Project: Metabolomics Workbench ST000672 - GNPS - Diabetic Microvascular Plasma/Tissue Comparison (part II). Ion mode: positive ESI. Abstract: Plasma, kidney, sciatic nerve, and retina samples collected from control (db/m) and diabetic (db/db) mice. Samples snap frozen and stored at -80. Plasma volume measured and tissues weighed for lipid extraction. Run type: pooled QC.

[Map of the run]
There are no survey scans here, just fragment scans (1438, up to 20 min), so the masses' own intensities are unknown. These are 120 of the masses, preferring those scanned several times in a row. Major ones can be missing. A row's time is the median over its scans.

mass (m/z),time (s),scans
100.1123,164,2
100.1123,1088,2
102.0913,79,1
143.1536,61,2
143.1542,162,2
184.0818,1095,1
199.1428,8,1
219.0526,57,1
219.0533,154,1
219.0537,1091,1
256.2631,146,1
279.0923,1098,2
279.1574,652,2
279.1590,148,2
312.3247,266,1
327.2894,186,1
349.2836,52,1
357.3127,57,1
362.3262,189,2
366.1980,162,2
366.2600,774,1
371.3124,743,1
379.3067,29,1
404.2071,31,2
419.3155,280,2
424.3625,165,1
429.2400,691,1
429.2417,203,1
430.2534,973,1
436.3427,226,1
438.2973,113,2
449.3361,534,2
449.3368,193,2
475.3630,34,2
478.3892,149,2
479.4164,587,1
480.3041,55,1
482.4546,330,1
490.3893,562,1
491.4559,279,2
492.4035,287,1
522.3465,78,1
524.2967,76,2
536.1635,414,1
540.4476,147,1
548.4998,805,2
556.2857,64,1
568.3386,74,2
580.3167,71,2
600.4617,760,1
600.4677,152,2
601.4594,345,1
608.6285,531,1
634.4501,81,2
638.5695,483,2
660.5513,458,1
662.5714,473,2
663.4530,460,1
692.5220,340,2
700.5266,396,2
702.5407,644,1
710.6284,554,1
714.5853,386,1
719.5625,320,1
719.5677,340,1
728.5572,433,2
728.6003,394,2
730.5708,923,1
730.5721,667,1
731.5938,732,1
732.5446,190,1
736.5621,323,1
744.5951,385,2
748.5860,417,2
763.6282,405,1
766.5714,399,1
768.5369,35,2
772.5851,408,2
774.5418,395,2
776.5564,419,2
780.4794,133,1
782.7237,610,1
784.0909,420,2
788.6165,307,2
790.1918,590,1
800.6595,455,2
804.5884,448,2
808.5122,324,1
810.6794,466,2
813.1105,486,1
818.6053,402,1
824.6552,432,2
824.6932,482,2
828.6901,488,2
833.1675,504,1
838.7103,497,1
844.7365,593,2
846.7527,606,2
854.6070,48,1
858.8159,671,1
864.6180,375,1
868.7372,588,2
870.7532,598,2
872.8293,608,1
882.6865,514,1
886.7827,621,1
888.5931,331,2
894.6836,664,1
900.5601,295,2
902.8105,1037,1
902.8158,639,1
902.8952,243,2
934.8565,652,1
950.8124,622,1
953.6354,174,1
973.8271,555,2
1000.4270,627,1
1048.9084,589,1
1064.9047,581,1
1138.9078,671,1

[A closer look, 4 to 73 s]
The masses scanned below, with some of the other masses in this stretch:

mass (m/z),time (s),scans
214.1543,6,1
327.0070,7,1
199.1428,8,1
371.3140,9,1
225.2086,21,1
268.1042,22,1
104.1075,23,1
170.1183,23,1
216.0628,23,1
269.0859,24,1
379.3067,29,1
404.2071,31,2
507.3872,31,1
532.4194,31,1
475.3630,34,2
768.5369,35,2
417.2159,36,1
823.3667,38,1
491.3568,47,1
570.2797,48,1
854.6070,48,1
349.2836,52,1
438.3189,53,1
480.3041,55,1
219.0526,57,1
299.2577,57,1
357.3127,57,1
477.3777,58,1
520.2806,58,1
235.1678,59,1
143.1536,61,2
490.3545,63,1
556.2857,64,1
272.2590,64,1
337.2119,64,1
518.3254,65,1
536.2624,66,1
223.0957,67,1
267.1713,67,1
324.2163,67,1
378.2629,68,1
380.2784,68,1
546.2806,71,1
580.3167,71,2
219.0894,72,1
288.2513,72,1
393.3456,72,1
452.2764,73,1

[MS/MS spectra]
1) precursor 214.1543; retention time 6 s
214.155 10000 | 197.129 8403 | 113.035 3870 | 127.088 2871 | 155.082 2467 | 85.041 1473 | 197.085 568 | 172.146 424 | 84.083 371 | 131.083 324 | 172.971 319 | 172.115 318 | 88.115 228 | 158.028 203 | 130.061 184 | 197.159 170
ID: Assigned product ions: 197.129 C10H17N2O2+, 155.082 C7H11N2O2+, 127.088 C6H11N2O+, 113.035 C4H5N2O2+. Tentative composition C10H20N3O2+. (p = 0.74)

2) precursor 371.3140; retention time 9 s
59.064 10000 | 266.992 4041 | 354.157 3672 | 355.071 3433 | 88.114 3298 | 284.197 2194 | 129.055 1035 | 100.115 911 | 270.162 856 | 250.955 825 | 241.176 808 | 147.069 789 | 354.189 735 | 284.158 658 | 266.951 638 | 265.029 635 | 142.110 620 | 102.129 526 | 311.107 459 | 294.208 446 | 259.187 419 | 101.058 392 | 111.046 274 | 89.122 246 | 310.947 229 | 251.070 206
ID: Tentative composition C22H43O4+. This spectrum alone may not be enough to confirm it.

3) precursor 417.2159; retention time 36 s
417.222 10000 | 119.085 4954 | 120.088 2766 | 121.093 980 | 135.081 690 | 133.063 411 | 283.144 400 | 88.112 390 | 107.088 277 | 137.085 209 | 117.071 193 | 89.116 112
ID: Low-mass fragments fit 119.085 C9H11+, 88.112 C5H14N+.

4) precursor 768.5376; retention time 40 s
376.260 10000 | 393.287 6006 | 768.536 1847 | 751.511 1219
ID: Neutral losses: NH3 to 751.511. Tentative composition C42H70N7O6+. Another ion of the same compound would help confirm this. (p = 0.74)

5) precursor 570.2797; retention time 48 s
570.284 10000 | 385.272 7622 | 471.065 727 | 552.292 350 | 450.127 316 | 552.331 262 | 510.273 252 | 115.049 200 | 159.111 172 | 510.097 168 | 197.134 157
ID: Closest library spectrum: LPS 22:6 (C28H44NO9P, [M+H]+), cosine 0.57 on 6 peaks; too weak to name it.

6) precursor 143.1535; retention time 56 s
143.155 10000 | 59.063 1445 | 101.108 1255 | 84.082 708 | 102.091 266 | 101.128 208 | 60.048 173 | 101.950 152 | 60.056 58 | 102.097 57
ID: Neutral losses: C3H6 to 101.108. Tentative composition C8H19N2+. Another ion of the same compound would help confirm this.

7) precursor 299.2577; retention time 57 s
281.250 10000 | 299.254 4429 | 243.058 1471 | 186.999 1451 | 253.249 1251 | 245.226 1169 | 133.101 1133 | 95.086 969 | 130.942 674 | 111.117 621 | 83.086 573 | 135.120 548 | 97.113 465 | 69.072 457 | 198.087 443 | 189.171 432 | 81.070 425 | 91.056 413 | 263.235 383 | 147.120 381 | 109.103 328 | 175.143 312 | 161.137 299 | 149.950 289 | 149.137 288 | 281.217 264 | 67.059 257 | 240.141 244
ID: Assigned product ions: 281.250 C18H33O2+, 245.226 C18H29+. Likely formula C18H34O3 ([M+H]+, ion C18H35O3+). (p = 0.95). Class: Fatty Acyls.
Ranked candidates for C18H34O3 [M+H]+: 10-Oxooctadecanoic acid, CCCCCCCCC(=O)CCCCCCCCC(=O)O, p=16%; FA 18:1+1O, CCCCCCCCC1OC1CCCCCCCC(=O)O, p=7%; 9-Oxooctadecanoic acid, CCCCCCCCCC(=O)CCCCCCCC(=O)O, p=4%; 8-oxo-octadecanoic acid, CCCCCCCCCCC(=O)CCCCCCC(=O)O, p=4%; other, p=69%

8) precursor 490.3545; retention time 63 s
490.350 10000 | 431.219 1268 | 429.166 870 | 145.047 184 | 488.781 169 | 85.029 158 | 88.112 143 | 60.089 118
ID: Tentative composition C26H50NO7+. The selected precursor is its M+2 isotope peak.

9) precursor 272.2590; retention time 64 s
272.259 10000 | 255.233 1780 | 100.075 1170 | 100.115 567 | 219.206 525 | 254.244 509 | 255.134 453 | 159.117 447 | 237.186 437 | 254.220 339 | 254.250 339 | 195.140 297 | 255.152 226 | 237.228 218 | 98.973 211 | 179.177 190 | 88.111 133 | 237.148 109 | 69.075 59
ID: Neutral losses: NH3 to 255.233, H2O to 254.250. Composition C16H34NO2+; not identified further. A better scan would help confirm this.

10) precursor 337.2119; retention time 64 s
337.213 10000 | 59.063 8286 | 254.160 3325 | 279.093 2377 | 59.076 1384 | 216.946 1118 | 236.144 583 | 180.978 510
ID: Tentative composition C18H29N2O4+.

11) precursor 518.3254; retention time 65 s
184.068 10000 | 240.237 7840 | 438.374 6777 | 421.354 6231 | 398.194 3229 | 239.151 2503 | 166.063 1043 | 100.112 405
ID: Tentative composition C26H49NO7P+. A better scan would help confirm this.

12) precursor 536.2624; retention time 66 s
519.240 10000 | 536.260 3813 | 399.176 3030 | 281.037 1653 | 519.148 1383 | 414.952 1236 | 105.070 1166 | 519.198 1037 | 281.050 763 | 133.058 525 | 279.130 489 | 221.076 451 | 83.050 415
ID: Neutral losses: NH3 to 519.240. Low-mass fragments fit 105.070 C8H9+. Formula candidates: C29H38ClF3N3O+ 0.09.

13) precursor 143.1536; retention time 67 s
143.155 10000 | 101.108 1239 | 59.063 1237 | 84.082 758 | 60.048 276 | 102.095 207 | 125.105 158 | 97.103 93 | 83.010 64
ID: Neutral losses: C3H9N to 84.082. Fragment formulas: 101.108 C5H13N2+, 84.082 C5H10N+. Likely formula C8H18N2 ([M+H]+, ion C8H19N2+). (p = 0.87). Class: Organonitrogen compounds.
Ranked candidates for C8H18N2 [M+H]+: N,N'-di(propan-2-yl)ethene-1,2-diamine, CC(C)NC=CNC(C)C, p=6%; N,N'-di(propan-2-yl)ethanimidamide, CC(=NC(C)C)NC(C)C, p=6%; other, p=88%

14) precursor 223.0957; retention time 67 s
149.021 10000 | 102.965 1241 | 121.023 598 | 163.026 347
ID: Tentative composition C12H15O4+. Some main peaks are unassigned, so the spectrum may be mixed.

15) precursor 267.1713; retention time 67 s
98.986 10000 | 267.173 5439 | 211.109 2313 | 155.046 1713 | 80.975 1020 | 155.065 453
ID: Neutral losses: C4H8 to 211.109. Composition C12H28O4P+; not identified further. A better scan would help confirm this.

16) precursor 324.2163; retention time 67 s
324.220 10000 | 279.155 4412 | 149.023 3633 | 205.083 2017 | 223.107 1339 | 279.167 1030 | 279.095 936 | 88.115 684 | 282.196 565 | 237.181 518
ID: Composition C18H30NO4+; not identified further. A better scan would help confirm this.

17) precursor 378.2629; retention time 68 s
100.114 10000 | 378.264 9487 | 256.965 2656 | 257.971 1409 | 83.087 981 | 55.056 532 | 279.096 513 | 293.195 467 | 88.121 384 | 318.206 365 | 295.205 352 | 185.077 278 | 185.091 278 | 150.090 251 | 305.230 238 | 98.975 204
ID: Tentative composition C22H36NO4+. A better scan would help confirm this.

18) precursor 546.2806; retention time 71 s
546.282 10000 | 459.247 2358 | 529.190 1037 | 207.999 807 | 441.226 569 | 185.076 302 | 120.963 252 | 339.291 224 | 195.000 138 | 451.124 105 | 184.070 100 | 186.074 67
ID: Fragment formulas: 459.247 C21H41NaO7P+, 339.291 C21H39O3+. Likely the lipid LPS 18:1 (C24H46NO9P, [M+Na]+). (p = 0.85)

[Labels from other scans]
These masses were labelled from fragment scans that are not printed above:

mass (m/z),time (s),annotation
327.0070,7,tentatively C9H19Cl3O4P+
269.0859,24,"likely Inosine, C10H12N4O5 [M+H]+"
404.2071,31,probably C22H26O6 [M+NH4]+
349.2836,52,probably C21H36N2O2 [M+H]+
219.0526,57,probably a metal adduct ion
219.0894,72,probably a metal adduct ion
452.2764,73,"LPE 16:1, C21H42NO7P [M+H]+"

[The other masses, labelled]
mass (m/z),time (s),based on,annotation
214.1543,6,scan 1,tentatively C10H20N3O2+
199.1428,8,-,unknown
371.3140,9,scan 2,tentatively C22H43O4+
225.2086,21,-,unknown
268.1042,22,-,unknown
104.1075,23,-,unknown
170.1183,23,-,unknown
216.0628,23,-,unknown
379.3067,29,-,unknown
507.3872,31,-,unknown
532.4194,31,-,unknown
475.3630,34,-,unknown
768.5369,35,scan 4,tentatively C42H70N7O6+
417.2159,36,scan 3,unknown
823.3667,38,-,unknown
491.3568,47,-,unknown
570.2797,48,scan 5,unknown
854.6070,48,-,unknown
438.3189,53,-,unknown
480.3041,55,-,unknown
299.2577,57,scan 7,probably C18H34O3 [M+H]+
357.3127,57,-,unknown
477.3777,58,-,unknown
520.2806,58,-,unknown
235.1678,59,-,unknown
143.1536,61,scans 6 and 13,probably C8H18N2 [M+H]+
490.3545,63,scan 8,perhaps an isotope peak of C26H50NO7+
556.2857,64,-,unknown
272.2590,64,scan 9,probably C16H34NO2+
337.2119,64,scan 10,tentatively C18H29N2O4+
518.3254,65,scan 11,tentatively C26H49NO7P+
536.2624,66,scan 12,unknown
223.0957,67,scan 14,tentatively C12H15O4+ (the spectrum may be mixed)
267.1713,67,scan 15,probably C12H28O4P+
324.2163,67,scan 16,probably C18H30NO4+
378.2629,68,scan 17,tentatively C22H36NO4+
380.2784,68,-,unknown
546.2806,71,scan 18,"likely LPS 18:1, C24H46NO9P [M+Na]+"
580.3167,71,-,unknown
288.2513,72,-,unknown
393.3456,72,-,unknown